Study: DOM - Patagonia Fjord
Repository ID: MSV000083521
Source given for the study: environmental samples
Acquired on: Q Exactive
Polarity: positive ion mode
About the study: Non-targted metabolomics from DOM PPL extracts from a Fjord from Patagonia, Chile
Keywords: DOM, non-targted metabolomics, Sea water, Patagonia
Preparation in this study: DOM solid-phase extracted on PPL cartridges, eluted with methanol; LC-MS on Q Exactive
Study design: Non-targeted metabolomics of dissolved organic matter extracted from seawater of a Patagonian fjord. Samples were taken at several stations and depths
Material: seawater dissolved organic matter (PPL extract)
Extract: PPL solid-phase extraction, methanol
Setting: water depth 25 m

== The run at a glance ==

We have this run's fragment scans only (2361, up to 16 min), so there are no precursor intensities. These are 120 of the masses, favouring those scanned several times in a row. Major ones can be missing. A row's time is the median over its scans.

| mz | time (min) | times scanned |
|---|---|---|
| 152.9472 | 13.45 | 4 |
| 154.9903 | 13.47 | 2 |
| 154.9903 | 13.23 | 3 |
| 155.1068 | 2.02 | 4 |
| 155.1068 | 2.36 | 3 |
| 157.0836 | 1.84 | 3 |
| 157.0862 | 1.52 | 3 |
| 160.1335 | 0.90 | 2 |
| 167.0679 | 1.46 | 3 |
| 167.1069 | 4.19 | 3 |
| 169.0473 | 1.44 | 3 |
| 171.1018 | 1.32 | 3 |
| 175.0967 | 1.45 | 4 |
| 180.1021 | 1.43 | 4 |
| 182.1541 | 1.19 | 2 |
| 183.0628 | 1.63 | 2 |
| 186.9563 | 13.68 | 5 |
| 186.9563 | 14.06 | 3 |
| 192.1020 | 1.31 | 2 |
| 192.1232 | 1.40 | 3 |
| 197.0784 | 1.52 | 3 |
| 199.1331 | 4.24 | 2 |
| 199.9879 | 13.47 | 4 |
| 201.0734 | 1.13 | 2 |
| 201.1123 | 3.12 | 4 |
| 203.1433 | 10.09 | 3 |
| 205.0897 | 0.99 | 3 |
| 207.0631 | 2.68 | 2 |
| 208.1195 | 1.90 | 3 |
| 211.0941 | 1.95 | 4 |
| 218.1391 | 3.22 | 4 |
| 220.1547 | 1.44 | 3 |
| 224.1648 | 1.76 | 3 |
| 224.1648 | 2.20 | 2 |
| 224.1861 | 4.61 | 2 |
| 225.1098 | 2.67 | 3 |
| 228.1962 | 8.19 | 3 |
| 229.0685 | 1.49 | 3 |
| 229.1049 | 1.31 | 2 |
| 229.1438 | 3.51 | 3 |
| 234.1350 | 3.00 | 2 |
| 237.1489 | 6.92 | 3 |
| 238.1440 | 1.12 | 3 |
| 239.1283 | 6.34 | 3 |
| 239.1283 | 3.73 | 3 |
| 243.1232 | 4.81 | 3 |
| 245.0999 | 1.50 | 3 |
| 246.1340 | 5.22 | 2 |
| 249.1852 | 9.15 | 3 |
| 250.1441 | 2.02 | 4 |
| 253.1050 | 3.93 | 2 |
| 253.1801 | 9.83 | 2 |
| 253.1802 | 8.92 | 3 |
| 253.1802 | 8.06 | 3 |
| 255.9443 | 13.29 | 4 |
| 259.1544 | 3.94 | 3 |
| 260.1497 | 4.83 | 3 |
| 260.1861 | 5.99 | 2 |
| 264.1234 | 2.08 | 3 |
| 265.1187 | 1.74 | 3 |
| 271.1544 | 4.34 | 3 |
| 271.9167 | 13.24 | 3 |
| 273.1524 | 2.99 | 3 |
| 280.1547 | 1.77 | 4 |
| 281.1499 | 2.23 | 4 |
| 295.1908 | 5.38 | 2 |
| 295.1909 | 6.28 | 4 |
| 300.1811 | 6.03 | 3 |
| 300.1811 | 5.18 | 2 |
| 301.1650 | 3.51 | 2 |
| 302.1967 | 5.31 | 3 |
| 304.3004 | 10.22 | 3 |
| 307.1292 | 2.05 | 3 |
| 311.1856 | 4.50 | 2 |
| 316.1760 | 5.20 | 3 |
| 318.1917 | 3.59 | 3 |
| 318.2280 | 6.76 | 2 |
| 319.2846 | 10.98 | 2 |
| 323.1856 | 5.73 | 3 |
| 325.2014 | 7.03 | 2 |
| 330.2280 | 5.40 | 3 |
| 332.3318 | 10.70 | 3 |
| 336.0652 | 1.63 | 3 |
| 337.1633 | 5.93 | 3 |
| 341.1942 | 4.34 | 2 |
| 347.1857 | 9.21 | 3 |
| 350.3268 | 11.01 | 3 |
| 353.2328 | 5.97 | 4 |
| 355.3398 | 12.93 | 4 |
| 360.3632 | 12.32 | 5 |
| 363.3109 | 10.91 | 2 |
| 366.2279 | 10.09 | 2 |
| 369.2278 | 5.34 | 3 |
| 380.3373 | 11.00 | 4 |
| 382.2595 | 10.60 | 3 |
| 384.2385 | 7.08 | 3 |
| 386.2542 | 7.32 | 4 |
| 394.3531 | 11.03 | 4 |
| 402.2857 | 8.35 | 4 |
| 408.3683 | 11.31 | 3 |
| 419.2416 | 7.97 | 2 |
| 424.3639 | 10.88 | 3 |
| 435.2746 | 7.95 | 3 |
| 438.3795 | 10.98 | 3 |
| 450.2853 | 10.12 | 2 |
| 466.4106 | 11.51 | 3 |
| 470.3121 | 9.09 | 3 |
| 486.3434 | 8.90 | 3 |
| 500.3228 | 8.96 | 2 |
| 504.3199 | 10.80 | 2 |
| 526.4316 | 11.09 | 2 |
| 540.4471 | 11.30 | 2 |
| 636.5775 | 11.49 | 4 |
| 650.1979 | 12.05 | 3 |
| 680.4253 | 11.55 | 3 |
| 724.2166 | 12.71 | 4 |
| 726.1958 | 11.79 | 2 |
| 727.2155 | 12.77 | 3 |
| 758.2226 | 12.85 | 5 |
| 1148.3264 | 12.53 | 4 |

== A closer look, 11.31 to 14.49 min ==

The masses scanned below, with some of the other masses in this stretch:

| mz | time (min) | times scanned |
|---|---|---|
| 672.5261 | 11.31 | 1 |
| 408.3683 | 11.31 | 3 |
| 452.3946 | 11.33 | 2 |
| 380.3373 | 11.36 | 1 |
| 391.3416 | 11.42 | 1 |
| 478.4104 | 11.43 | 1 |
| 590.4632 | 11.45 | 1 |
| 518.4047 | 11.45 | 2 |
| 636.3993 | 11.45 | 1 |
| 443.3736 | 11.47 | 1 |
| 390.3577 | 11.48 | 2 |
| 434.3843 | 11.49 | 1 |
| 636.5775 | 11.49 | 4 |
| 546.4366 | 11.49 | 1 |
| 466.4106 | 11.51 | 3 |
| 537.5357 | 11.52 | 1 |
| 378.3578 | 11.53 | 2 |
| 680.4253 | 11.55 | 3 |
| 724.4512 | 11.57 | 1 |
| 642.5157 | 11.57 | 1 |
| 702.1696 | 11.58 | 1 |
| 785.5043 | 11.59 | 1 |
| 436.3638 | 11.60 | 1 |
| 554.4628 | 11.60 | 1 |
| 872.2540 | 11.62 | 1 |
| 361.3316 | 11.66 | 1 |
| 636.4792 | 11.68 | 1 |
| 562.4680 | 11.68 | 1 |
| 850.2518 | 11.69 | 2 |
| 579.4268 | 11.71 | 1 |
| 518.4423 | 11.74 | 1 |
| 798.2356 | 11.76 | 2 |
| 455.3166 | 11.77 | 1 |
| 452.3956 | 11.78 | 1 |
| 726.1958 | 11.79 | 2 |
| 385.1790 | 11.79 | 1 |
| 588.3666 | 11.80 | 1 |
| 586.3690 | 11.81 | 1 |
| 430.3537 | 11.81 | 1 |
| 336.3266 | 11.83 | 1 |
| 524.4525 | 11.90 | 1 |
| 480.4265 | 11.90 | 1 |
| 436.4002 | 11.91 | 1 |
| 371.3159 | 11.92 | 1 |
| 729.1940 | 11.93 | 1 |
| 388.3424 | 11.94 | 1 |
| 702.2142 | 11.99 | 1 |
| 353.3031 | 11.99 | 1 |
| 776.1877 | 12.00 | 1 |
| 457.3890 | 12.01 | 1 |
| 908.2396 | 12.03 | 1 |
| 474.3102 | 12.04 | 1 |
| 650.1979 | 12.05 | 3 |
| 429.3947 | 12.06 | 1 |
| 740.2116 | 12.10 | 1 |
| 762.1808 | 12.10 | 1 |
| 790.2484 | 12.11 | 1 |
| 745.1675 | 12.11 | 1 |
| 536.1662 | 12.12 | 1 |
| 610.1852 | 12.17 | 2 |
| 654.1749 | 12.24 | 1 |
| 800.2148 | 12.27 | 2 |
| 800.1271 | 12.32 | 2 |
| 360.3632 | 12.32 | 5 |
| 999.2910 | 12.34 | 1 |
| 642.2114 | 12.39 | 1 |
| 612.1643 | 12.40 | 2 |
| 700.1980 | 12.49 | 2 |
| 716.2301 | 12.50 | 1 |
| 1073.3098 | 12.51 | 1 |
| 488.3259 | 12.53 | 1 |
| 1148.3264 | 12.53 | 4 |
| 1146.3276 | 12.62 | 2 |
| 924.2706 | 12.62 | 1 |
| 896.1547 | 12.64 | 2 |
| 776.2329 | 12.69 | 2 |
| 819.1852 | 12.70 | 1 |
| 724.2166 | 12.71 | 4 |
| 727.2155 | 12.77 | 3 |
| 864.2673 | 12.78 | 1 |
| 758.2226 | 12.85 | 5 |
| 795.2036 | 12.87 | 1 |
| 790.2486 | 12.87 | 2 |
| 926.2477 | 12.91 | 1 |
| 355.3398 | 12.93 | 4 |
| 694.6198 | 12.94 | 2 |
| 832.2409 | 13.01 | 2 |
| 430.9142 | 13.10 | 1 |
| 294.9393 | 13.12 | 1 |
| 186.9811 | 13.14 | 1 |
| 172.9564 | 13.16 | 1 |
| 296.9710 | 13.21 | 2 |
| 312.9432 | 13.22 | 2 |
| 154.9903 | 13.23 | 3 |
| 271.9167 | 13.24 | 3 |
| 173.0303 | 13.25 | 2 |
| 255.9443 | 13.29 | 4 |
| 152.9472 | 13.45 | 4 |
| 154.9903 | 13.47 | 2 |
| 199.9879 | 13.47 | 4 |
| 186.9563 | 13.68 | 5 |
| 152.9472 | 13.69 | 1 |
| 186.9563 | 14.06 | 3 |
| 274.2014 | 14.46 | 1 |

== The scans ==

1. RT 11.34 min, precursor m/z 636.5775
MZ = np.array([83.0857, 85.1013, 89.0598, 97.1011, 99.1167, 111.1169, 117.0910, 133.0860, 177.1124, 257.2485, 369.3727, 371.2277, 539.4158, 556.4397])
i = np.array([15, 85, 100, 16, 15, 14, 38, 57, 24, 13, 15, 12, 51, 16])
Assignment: Fragments with one fitting formula: 117.0910 C6H13O2+, 111.1169 C8H15+, 99.1167 C7H15+, 97.1011 C7H13+, 89.0598 C4H9O2+, 85.1013 C6H13+, 83.0857 C6H11+. Often a marker: 89.0598 (polyethylene glycol unit); isomers are possible.

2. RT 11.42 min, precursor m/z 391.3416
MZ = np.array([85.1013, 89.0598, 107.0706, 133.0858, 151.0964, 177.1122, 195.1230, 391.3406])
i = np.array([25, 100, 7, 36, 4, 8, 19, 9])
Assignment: Ion formula C22H47O5+; adduct and structure open. Likely class: Organooxygen compounds. May be an in-source fragment.
Fragment ions:
- 85.1013: C6H13+
- 107.0706: C4H11O3+
- 151.0964: C6H15O4+
- 195.1230: C8H19O5+
- 391.3406: C22H47O5+ precursor

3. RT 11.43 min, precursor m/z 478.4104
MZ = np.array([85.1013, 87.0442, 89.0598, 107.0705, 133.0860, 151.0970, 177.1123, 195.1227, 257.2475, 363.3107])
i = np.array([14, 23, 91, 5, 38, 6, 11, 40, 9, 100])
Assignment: Ion C26H56NO6+, likely [M+NH4]+ of C26H52O6; structure open.
Fragment ions:
- 85.1013: C6H13+
- 87.0442: C4H7O2+
- 107.0705: C4H11O3+
- 151.0970: C6H15O4+
- 195.1227: C8H19O5+
- 257.2475: C16H33O2+
- 363.3107: C20H43O5+

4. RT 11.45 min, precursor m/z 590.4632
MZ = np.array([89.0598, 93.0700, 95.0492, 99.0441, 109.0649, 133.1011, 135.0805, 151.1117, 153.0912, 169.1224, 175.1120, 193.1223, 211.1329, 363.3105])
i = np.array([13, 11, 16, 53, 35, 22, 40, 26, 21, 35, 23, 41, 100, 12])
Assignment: Ranked ion formulas (unconfirmed): C32H64NO8+ 0.88. Top candidate: [M+NH4]+ of C32H60O8. Assuming C32H64NO8+: fragment formulas: 363.3105 C20H43O5+, 211.1329 C12H19O3+, 193.1223 C12H17O2+, 175.1120 C12H15O+, 169.1224 C10H17O2+, 153.0912 C9H13O2+, 151.1117 C10H15O+, 109.0649 C7H9O+, 99.0441 C5H7O2+, 95.0492 C6H7O+, 93.0700 C7H9+.

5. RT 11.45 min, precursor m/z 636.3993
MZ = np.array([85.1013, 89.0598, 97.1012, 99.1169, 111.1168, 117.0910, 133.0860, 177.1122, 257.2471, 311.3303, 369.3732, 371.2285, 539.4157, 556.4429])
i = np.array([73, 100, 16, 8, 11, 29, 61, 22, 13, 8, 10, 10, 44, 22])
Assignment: Likely CCCCCCCCCCCCOCCOCCOCCOCCOCCOCCOCCOCCOS(=O)(=O)O or a close isomer (C28H58O12S, [M+NH4]+).
Fragment ions:
- 85.1013: C6H13+
- 89.0598: C4H9O2+
- 97.1012: C7H13+
- 99.1169: C7H15+
- 111.1168: C8H15+
- 117.0910: C6H13O2+
- 177.1122: C8H17O4+
- 257.2471: C16H33O2+
- 311.3303: C21H43O+
- 369.3732: C24H49O2+
- 371.2285: C16H35O9+
- 539.4157: C28H59O9+ (H3NO3S lost)

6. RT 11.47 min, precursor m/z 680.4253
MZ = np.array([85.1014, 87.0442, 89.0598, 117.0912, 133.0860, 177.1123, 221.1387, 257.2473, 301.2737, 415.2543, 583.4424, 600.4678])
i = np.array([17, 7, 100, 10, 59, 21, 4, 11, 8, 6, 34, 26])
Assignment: [M+NH4]+ of C30H62O13S; a weak lead is CCCCCCCCCCCCOCCOCCOCCOCCOCCOCCOCCOCCOCCOS(=O)(=O)O or something close to it. Likely class: Organic sulfuric acids and derivatives.
Fragment ions:
- 85.1014: C6H13+
- 87.0442: C4H7O2+
- 89.0598: C4H9O2+
- 117.0912: C6H13O2+
- 177.1123: C8H17O4+
- 221.1387: C10H21O5+
- 257.2473: C16H33O2+
- 301.2737: C18H37O3+
- 415.2543: C18H39O10+
- 583.4424: C30H63O10+ (H3NO3S lost)
Structure candidates for C30H62O13S [M+NH4]+, most likely first:
- CCCCCCCCCCCCOCCOCCOCCOCCOCCOCCOCCOCCOCCOS(=O)(=O)O 0.33
- none of these 0.67

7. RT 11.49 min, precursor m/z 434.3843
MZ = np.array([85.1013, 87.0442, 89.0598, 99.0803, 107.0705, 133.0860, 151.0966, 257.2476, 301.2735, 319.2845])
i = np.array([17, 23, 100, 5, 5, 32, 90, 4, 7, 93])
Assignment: Ion C24H52NO5+, likely [M+NH4]+ of C24H48O5; structure open.
Fragment ions:
- 85.1013: C6H13+
- 87.0442: C4H7O2+
- 99.0803: C6H11O+
- 107.0705: C4H11O3+
- 151.0966: C6H15O4+
- 257.2476: C16H33O2+
- 301.2735: C18H37O3+
- 319.2845: C18H39O4+

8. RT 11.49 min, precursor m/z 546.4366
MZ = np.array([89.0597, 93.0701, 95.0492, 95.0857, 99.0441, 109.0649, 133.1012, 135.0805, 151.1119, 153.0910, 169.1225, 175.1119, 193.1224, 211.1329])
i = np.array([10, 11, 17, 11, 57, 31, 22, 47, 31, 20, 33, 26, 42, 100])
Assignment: Ion formula probably C30H60NO7+. Another ion of the same compound would help confirm this.
Fragment ions:
- 93.0701: C7H9+
- 95.0492: C6H7O+
- 95.0857: C7H11+
- 99.0441: C5H7O2+
- 109.0649: C7H9O+
- 151.1119: C10H15O+
- 153.0910: C9H13O2+
- 169.1225: C10H17O2+
- 175.1119: C12H15O+
- 193.1224: C12H17O2+
- 211.1329: C12H19O3+

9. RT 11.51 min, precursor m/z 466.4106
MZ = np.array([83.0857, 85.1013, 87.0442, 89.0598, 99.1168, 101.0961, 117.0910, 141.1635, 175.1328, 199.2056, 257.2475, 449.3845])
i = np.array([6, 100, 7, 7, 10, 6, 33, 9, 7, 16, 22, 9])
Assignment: Ion C25H56NO6+, likely [M+NH4]+ of C25H52O6; structure open.
Fragment ions:
- 83.0857: C6H11+
- 85.1013: C6H13+
- 87.0442: C4H7O2+
- 99.1168: C7H15+
- 101.0961: C6H13O+
- 117.0910: C6H13O2+
- 141.1635: C10H21+
- 175.1328: C9H19O3+
- 199.2056: C13H27O+
- 449.3845: C25H53O6+ (NH3 lost)
Structure candidates for C25H52O6 [M+NH4]+, most likely first:
- CCCCCCCCCCOCC(C)OCC(C)OCC(C)OCC(C)OCC(C)O (in silico) 0.19
- CCCCCCCCCCOC(C)COC(C)COC(C)COC(C)COC(C)CO 0.04
- none of these 0.77

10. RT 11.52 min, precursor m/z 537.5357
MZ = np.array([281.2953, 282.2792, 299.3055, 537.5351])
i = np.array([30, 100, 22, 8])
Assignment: Ion C34H69N2O2+, likely [M+H]+ of C34H68N2O2; structure open. Likely class: Fatty Acyls.
Fragment ions:
- 281.2953: C18H37N2+
- 282.2792: C18H36NO+
- 299.3055: C18H39N2O+
- 537.5351: C34H69N2O2+ precursor
Structure candidates for C34H68N2O2 [M+H]+, most likely first:
- N-[2-(hexadecanoylamino)ethyl]hexadecanamide, CCCCCCCCCCCCCCCC(=O)NCCNC(=O)CCCCCCCCCCCCCCC 0.55
- 2-hexyl-N-[2-(2-hexyldecanoylamino)ethyl]decanamide, CCCCCCCCC(CCCCCC)C(=O)NCCNC(=O)C(CCCCCC)CCCCCCCC 0.04
- none of these 0.41

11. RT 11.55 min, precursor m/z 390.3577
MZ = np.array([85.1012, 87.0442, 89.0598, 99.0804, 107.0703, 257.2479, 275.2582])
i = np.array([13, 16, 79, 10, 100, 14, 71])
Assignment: Ion C22H48NO4+, likely [M+NH4]+ of C22H44O4; structure open.
Fragment ions:
- 85.1012: C6H13+
- 87.0442: C4H7O2+
- 99.0804: C6H11O+
- 107.0703: C4H11O3+
- 257.2479: C16H33O2+
- 275.2582: C16H35O3+

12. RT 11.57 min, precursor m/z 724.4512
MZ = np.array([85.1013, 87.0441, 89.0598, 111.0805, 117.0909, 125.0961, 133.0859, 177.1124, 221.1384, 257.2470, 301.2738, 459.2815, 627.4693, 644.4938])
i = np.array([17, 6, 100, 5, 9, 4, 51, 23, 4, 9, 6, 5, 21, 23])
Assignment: [M+NH4]+ of C32H66O14S; a weak lead is CCCCCCCCCCCCOCCOCCOCCOCCOCCOCCOCCOCCOCCOCCOS(=O)(=O)O or something close to it. Likely class: Organic sulfuric acids and derivatives.
Fragment ions:
- 85.1013: C6H13+
- 87.0441: C4H7O2+
- 89.0598: C4H9O2+
- 111.0805: C7H11O+
- 117.0909: C6H13O2+
- 125.0961: C8H13O+
- 177.1124: C8H17O4+
- 221.1384: C10H21O5+
- 257.2470: C16H33O2+
- 301.2738: C18H37O3+
- 459.2815: C20H43O11+
- 627.4693: C32H67O11+ (H3NO3S lost)

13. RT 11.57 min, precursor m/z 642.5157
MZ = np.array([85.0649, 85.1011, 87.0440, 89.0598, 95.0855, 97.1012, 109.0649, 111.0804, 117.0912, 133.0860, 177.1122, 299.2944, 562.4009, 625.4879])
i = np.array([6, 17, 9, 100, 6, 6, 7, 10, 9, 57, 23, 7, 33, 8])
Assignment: Ion C33H72NO10+, likely [M+NH4]+ of C33H68O10; structure open.
Fragment ions:
- 85.0649: C5H9O+
- 85.1011: C6H13+
- 87.0440: C4H7O2+
- 89.0598: C4H9O2+
- 95.0855: C7H11+
- 97.1012: C7H13+
- 109.0649: C7H9O+
- 111.0804: C7H11O+
- 117.0912: C6H13O2+
- 177.1122: C8H17O4+
- 299.2944: C19H39O2+
- 625.4879: C33H69O10+ (NH3 lost)
Structure candidates for C33H68O10 [M+NH4]+, most likely first:
- CCCCCCCCCCCCCCCOCCOCCOCCOCCOCCOCCOCCOCCOCCO 0.48
- none of these 0.52

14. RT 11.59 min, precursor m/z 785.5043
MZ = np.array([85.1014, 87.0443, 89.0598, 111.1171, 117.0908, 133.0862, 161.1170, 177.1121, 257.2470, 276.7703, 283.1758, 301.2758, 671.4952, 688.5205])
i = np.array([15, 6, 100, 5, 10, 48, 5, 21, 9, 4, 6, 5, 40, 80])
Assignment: Fragments with one fitting formula: 161.1170 C8H17O3+, 117.0908 C6H13O2+, 89.0598 C4H9O2+, 87.0443 C4H7O2+, 85.1014 C6H13+. Often a marker: 89.0598 (polyethylene glycol unit); isomers are possible.

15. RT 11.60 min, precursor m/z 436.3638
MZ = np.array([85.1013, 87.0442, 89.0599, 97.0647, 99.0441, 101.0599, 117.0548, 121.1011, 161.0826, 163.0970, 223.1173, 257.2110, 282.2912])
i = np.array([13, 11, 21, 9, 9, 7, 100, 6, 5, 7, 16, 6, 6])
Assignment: Ion C23H50NO6+, likely [M+NH4]+ of C23H46O6; structure open.
Fragment ions:
- 85.1013: C6H13+
- 87.0442: C4H7O2+
- 97.0647: C6H9O+
- 99.0441: C5H7O2+
- 101.0599: C5H9O2+
- 117.0548: C5H9O3+
- 163.0970: C7H15O4+
- 223.1173: C9H19O6+
Structure candidates for C23H46O6 [M+NH4]+, most likely first:
- CCCCCCCCCCCCCCOCCOCCOCCOCC(=O)OC (in silico) 0.20
- none of these 0.80

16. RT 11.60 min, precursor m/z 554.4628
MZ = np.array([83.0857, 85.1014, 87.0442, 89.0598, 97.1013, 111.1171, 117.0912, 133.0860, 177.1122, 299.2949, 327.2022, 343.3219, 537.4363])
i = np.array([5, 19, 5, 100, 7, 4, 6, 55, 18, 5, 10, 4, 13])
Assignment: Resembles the [M+NH4]+ spectrum of Polidocanol (CCCCCCCCCCCCOCCOCCOCCOCCOCCOCCOCCOCCOCCO, m/z 600.4681); the precursor differs by -CH2O2. Ion C29H64NO8+, neutral C29H60O8. Treat the relationship as a lead only.
Fragment ions:
- 83.0857: C6H11+
- 85.1014: C6H13+
- 87.0442: C4H7O2+
- 97.1013: C7H13+
- 111.1171: C8H15+
- 117.0912: C6H13O2+
- 327.2022: C14H31O8+
- 537.4363: C29H61O8+ (NH3 lost)

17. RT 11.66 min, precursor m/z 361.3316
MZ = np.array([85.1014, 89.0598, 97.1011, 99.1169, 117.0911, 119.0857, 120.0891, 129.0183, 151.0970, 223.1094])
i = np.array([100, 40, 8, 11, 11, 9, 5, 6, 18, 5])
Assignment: Ion formula C21H45O4+; adduct and structure open. Likely class: Organooxygen compounds.
Fragment ions:
- 85.1014: C6H13+
- 97.1011: C7H13+
- 99.1169: C7H15+
- 117.0911: C6H13O2+
- 119.0857: C9H11+
- 151.0970: C6H15O4+

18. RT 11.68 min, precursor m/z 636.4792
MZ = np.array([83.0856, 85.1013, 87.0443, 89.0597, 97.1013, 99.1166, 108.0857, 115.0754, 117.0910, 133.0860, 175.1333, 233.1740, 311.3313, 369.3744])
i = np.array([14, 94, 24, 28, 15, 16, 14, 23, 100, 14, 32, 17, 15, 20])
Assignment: Fragments with one fitting formula: 117.0910 C6H13O2+, 115.0754 C6H11O2+, 99.1166 C7H15+, 97.1013 C7H13+, 89.0597 C4H9O2+, 87.0443 C4H7O2+, 85.1013 C6H13+, 83.0856 C6H11+. Often a marker: 89.0597 (polyethylene glycol unit); isomers are possible.

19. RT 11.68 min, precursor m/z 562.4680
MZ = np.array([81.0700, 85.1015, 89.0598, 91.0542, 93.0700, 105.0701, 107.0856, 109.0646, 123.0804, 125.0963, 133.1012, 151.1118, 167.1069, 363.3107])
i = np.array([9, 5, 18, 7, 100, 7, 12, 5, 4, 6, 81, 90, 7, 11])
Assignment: Ranked ion formulas (unconfirmed): C31H64NO7+ 0.87. Top candidate: [M+NH4]+ of C31H60O7. Assuming C31H64NO7+: assigned product ions: 363.3107 C20H43O5+, 167.1069 C10H15O2+, 151.1118 C10H15O+, 125.0963 C8H13O+, 109.0646 C7H9O+, 107.0856 C8H11+, 105.0701 C8H9+, 93.0700 C7H9+, 91.0542 C7H7+, 85.1015 C6H13+, 81.0700 C6H9+.

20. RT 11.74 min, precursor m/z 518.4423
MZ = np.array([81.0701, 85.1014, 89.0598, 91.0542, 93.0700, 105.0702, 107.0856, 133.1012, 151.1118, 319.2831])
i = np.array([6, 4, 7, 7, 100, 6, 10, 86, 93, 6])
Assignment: Ion formula probably C29H60NO6+. Another ion of the same compound would help confirm this.
Fragment ions:
- 81.0701: C6H9+
- 85.1014: C6H13+
- 91.0542: C7H7+
- 93.0700: C7H9+
- 105.0702: C8H9+
- 107.0856: C8H11+
- 151.1118: C10H15O+

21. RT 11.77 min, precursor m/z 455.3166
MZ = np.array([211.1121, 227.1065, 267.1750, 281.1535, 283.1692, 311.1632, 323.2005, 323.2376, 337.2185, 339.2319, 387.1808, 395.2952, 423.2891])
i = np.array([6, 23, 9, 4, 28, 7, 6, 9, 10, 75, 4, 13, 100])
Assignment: Ion formula C29H43O4+; adduct and structure open.
Fragment ions:
- 211.1121: C15H15O+
- 227.1065: C15H15O2+
- 267.1750: C19H23O+
- 281.1535: C19H21O2+
- 283.1692: C19H23O2+
- 323.2005: C22H27O2+
- 323.2376: C23H31O+
- 339.2319: C23H31O2+
- 395.2952: C27H39O2+ (C2H4O2 lost)
- 423.2891: C28H39O3+ (CH4O lost)

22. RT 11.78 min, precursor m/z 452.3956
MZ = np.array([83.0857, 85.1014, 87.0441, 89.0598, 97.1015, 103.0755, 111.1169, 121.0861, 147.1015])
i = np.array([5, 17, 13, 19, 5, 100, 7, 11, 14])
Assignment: Ion C24H54NO6+, likely [M+NH4]+ of C24H50O6; structure open.
Fragment ions:
- 83.0857: C6H11+
- 85.1014: C6H13+
- 87.0441: C4H7O2+
- 97.1015: C7H13+
- 103.0755: C5H11O2+
- 111.1169: C8H15+
- 147.1015: C7H15O3+

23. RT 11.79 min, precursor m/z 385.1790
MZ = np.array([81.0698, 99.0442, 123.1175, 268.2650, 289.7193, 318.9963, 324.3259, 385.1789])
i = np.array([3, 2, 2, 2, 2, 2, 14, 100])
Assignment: Fragments with one fitting formula: 99.0442 C5H7O2+, 81.0698 C6H9+.

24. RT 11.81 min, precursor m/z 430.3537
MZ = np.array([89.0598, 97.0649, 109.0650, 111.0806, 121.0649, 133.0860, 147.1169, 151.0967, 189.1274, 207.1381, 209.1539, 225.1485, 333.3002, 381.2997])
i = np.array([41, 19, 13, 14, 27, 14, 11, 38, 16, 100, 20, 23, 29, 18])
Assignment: Ion formula probably C24H48NO5+.
Fragment ions:
- 97.0649: C6H9O+
- 109.0650: C7H9O+
- 111.0806: C7H11O+
- 121.0649: C8H9O+
- 147.1169: C11H15+
- 151.0967: C6H15O4+
- 189.1274: C13H17O+
- 207.1381: C13H19O2+
- 209.1539: C13H21O2+
- 225.1485: C13H21O3+
- 333.3002: C19H41O4+ (C5H7NO lost)
- 381.2997: C23H41O4+

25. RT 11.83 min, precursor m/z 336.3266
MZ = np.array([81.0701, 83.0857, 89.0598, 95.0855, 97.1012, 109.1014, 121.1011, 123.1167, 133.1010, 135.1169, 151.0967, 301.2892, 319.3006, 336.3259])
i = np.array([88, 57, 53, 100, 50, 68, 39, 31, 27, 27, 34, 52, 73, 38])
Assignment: Ion C22H42NO+, likely [M+H]+ of C22H41NO; structure open.
Fragment ions:
- 81.0701: C6H9+
- 83.0857: C6H11+
- 95.0855: C7H11+
- 97.1012: C7H13+
- 109.1014: C8H13+
- 123.1167: C9H15+
- 135.1169: C10H15+
- 301.2892: C22H37+ (H2O + NH3 lost)
- 319.3006: C22H39O+ (NH3 lost)
- 336.3259: C22H42NO+ precursor

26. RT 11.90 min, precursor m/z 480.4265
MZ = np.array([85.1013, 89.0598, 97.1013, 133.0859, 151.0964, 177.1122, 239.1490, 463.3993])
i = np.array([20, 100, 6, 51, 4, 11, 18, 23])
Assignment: Ion C26H58NO6+, likely [M+NH4]+ of C26H54O6; structure open.
Fragment ions:
- 85.1013: C6H13+
- 97.1013: C7H13+
- 151.0964: C6H15O4+
- 239.1490: C10H23O6+
- 463.3993: C26H55O6+ (NH3 lost)
Structure candidates for C26H54O6 [M+NH4]+, most likely first:
- 2-[2-[2-[2-(2-hexadecoxyethoxy)ethoxy]ethoxy]ethoxy]ethanol, CCCCCCCCCCCCCCCCOCCOCCOCCOCCOCCO 0.55
- none of these 0.45

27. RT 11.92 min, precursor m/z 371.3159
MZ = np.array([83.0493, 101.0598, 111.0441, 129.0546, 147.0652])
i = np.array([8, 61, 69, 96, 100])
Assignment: C22H42O4, [M+H]+: Di(2-ethylhexyl) adipate or an isomer (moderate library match). CCCCC(CC)COC(=O)CCCCC(=O)OCC(CC)CCCC.
Fragment ions:
- 83.0493: C5H7O+
- 101.0598: C5H9O2+
- 111.0441: C6H7O2+
- 129.0546: C6H9O3+
- 147.0652: C6H11O4+

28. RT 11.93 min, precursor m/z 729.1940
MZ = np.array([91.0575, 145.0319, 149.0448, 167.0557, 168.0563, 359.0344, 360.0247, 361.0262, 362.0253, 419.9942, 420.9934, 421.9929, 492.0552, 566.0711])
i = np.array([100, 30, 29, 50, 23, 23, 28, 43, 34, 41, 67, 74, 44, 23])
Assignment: Fragments with one fitting formula: 149.0448 C5H9O5+.

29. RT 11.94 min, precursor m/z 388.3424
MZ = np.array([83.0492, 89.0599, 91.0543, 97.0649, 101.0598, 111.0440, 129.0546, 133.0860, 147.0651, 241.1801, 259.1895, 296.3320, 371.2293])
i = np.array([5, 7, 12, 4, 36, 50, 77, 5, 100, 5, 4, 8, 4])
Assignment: Comes out with scan 27, and the two masses fit one molecule, C22H42O4, as [M+H]+ there and [M+NH4]+ here. [M+NH4]+ of C22H42O4: Di(2-ethylhexyl) adipate, CCCCC(CC)COC(=O)CCCCC(=O)OCC(CC)CCCC. Likely class: Fatty Acyls.
Fragment ions:
- 83.0492: C5H7O+
- 91.0543: C7H7+
- 97.0649: C6H9O+
- 101.0598: C5H9O2+
- 111.0440: C6H7O2+
- 129.0546: C6H9O3+
- 147.0651: C6H11O4+
- 296.3320: C20H42N+ (C2H4O4 lost)
Structure candidates for C22H42O4 [M+NH4]+, most likely first:
- Di(2-ethylhexyl) adipate, CCCCC(CC)COC(=O)CCCCC(=O)OCC(CC)CCCC 0.90
- none of these 0.10

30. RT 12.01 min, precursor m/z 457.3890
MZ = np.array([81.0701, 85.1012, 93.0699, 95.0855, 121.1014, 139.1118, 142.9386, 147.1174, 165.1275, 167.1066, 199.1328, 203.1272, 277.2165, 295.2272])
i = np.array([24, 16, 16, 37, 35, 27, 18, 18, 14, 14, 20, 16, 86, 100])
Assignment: Fragments with one fitting formula: 165.1275 C11H17O+, 147.1174 C11H15+, 139.1118 C9H15O+, 95.0855 C7H11+, 93.0699 C7H9+, 85.1012 C6H13+, 81.0701 C6H9+. Ranked ion formulas (unconfirmed): C27H53O5+ 0.35.

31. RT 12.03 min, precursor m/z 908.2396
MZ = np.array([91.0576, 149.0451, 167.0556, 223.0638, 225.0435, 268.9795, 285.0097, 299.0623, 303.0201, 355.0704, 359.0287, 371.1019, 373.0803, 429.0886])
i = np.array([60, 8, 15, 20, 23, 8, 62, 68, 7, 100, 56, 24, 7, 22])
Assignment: Reads as siloxane background ion.

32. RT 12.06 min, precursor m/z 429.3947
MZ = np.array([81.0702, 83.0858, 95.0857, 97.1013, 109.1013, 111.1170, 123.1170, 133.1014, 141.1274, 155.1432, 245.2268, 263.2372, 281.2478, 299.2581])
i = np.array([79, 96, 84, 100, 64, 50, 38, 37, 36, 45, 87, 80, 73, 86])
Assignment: Ion C26H53O4+, likely [M+H]+ of C26H52O4; structure open.
Fragment ions:
- 81.0702: C6H9+
- 83.0858: C6H11+
- 95.0857: C7H11+
- 97.1013: C7H13+
- 109.1013: C8H13+
- 111.1170: C8H15+
- 123.1170: C9H15+
- 141.1274: C9H17O+
- 155.1432: C10H19O+
- 299.2581: C18H35O3+

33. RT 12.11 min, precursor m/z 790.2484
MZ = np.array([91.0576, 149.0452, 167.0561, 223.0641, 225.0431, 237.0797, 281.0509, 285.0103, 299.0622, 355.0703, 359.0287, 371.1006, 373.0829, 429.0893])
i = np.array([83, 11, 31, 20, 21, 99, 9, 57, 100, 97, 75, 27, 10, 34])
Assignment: Reads as siloxane background ion.

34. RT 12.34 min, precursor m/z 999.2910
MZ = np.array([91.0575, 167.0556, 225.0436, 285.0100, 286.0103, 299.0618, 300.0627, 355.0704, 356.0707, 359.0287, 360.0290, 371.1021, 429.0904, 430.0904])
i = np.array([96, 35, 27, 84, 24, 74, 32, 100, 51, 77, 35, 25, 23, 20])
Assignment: Reads as siloxane background ion.

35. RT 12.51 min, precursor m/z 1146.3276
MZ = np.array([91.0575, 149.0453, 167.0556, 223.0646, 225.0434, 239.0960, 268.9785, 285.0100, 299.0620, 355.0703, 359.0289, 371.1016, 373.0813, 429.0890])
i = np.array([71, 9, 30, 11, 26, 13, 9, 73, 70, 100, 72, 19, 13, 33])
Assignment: Reads as siloxane background ion.

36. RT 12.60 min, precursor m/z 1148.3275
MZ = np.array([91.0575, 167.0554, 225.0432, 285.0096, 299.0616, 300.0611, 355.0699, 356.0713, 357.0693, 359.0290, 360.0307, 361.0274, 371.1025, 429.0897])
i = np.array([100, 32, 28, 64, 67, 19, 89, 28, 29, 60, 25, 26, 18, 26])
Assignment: Reads as siloxane background ion.

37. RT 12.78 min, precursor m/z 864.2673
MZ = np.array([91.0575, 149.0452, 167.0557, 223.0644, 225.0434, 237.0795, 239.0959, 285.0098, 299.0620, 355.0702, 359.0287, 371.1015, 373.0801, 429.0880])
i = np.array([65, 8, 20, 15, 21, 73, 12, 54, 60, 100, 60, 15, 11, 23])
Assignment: Reads as siloxane background ion.

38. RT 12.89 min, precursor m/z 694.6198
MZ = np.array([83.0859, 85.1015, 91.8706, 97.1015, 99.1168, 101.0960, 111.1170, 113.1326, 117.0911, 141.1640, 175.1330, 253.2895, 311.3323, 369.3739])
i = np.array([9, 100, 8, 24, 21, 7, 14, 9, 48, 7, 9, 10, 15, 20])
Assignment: Ion C39H84NO8+, likely [M+NH4]+ of C39H80O8; structure open. Likely class: Organooxygen compounds.
Fragment ions:
- 83.0859: C6H11+
- 85.1015: C6H13+
- 97.1015: C7H13+
- 99.1168: C7H15+
- 101.0960: C6H13O+
- 111.1170: C8H15+
- 113.1326: C8H17+
- 117.0911: C6H13O2+
- 141.1640: C10H21+
- 175.1330: C9H19O3+
- 253.2895: C18H37+
- 369.3739: C24H49O2+
Structure candidates for C39H80O8 [M+NH4]+, most likely first:
- CCCCCCCCCCCCCCCCCCOCC(C)OCC(C)OCC(C)OCC(C)OCC(C)OCC(C)OCC(C)O (in silico) 0.19
- CCCCCCCCCCCCCCCCCCOC(C)COC(C)COC(C)COC(C)COC(C)COC(C)COC(C)CO 0.07
- none of these 0.74

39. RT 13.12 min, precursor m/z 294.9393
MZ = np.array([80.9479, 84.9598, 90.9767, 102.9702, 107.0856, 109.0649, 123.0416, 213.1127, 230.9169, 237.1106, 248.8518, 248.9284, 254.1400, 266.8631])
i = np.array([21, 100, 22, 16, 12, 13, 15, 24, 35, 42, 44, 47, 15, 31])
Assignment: Reads as salt cluster ion. A better scan would help confirm this.

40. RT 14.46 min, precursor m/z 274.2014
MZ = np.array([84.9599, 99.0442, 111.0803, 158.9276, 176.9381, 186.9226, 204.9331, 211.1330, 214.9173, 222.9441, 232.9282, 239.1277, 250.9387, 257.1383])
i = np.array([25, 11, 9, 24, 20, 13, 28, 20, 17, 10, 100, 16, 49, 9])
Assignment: Fragments with one fitting formula: 111.0803 C7H11O+, 99.0442 C5H7O2+.

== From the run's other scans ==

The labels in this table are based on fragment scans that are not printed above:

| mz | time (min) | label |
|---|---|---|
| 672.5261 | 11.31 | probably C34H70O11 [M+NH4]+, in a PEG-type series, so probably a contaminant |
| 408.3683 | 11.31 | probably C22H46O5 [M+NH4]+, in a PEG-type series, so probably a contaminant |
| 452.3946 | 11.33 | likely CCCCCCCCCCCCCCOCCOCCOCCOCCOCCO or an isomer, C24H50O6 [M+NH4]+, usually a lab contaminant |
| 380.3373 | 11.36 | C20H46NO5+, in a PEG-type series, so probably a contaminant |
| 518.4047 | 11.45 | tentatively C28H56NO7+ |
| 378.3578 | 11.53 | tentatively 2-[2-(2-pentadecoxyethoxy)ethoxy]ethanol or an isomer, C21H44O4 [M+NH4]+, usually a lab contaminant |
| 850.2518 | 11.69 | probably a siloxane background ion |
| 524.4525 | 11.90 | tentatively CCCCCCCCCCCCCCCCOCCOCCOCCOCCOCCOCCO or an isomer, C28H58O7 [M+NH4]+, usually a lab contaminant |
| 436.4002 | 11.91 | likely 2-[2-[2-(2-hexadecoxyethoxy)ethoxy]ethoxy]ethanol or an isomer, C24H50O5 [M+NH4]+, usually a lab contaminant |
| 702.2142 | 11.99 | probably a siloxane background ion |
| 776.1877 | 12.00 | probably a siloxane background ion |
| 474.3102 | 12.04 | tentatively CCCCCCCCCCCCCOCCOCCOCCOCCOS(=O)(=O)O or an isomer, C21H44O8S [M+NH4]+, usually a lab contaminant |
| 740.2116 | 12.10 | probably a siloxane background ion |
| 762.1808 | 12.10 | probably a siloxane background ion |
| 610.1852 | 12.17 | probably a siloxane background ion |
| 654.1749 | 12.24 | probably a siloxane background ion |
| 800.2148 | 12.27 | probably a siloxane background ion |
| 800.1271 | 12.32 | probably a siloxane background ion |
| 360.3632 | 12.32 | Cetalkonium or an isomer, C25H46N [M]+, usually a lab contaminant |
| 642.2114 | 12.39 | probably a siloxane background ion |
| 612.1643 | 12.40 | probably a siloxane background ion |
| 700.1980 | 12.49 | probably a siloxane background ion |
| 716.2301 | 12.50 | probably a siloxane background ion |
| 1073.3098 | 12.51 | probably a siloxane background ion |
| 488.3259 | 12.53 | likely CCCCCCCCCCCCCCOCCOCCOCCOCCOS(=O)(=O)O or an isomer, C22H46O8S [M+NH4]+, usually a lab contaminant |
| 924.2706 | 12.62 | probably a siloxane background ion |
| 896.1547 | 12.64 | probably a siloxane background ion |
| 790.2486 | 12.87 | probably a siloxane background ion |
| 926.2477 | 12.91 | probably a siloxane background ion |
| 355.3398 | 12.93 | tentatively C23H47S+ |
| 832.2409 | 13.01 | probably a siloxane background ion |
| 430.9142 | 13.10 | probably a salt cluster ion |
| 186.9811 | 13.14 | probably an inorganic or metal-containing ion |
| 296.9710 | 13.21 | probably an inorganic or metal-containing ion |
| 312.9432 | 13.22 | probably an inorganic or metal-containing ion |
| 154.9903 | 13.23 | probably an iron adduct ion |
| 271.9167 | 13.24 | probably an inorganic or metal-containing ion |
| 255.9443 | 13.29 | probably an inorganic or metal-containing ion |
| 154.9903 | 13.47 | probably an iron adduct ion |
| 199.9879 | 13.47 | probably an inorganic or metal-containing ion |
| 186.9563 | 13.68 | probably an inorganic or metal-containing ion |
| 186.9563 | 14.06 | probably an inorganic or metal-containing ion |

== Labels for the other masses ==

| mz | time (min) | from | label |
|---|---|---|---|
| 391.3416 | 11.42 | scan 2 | C22H47O5+ |
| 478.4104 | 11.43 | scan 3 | probably C26H52O6 [M+NH4]+ |
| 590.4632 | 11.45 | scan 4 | not assigned |
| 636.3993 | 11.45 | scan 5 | likely CCCCCCCCCCCCOCCOCCOCCOCCOCCOCCOCCOCCOS(=O)(=O)O or an isomer, C28H58O12S [M+NH4]+, usually a lab contaminant |
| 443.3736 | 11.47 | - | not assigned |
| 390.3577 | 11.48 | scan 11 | probably C22H44O4 [M+NH4]+ |
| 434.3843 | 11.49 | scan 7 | probably C24H48O5 [M+NH4]+ |
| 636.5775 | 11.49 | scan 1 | not assigned |
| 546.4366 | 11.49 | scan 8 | tentatively C30H60NO7+ |
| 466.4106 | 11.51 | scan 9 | probably C25H52O6 [M+NH4]+, in a PEG-type series, so probably a contaminant |
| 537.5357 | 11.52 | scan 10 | probably C34H68N2O2 [M+H]+ |
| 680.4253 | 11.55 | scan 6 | tentatively CCCCCCCCCCCCOCCOCCOCCOCCOCCOCCOCCOCCOCCOS(=O)(=O)O or an isomer, C30H62O13S [M+NH4]+, usually a lab contaminant |
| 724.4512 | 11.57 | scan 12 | tentatively CCCCCCCCCCCCOCCOCCOCCOCCOCCOCCOCCOCCOCCOCCOS(=O)(=O)O or an isomer, C32H66O14S [M+NH4]+, usually a lab contaminant |
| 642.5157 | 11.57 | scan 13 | probably C33H68O10 [M+NH4]+, in a PEG-type series, so probably a contaminant |
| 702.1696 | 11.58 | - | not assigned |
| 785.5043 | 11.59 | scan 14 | not assigned |
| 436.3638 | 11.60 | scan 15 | probably C23H46O6 [M+NH4]+ |
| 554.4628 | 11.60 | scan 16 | probably C29H60O8 [M+NH4]+, in a PEG-type series, so probably a contaminant |
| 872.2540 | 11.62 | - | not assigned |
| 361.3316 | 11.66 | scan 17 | C21H45O4+ |
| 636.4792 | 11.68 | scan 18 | not assigned |
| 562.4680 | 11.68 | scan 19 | not assigned |
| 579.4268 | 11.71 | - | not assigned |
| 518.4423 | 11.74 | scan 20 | tentatively C29H60NO6+ |
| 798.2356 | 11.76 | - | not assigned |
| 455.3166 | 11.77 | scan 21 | C29H43O4+ |
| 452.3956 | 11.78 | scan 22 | probably C24H50O6 [M+NH4]+, in a PEG-type series, so probably a contaminant |
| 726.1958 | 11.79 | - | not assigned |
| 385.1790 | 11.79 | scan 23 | not assigned |
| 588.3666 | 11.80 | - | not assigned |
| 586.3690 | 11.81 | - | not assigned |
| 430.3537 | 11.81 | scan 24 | tentatively C24H48NO5+ |
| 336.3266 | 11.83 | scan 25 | probably C22H41NO [M+H]+ |
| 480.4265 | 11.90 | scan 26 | probably C26H54O6 [M+NH4]+ |
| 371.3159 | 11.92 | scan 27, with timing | probably [M+H]+ of the molecule that gives 388.3424 (Di(2-ethylhexyl) adipate), usually a lab contaminant |
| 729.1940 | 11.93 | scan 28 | not assigned |
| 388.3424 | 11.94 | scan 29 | Di(2-ethylhexyl) adipate, C22H42O4 [M+NH4]+, usually a lab contaminant |
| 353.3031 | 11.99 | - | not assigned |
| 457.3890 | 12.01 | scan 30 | not assigned |
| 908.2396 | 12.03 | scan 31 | probably a siloxane background ion |
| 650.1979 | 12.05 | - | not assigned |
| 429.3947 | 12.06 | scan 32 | probably C26H52O4 [M+H]+ |
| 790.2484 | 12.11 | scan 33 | probably a siloxane background ion |
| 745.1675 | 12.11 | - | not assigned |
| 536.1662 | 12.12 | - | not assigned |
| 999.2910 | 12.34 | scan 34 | probably a siloxane background ion |
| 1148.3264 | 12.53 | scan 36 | probably a siloxane background ion |
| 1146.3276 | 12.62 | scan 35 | probably a siloxane background ion |
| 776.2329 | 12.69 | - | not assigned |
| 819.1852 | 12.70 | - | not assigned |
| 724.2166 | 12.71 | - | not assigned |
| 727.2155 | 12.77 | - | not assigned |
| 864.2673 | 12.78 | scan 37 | probably a siloxane background ion |
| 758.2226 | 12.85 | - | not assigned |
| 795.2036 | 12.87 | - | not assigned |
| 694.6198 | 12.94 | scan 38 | probably C39H80O8 [M+NH4]+ |
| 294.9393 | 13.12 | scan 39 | probably a salt cluster ion |
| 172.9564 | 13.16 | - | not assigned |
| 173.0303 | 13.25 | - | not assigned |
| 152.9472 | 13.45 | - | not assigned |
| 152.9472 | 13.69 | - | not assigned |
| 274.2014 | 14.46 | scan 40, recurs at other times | not assigned (perhaps background, or a peak's tail) |

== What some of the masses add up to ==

- At 11.94 min, 2 masses probably come from one molecule, Di(2-ethylhexyl) adipate (C22H42O4), usually a lab contaminant: 388.3424 [M+NH4]+ and 371.3159 [M+H]+.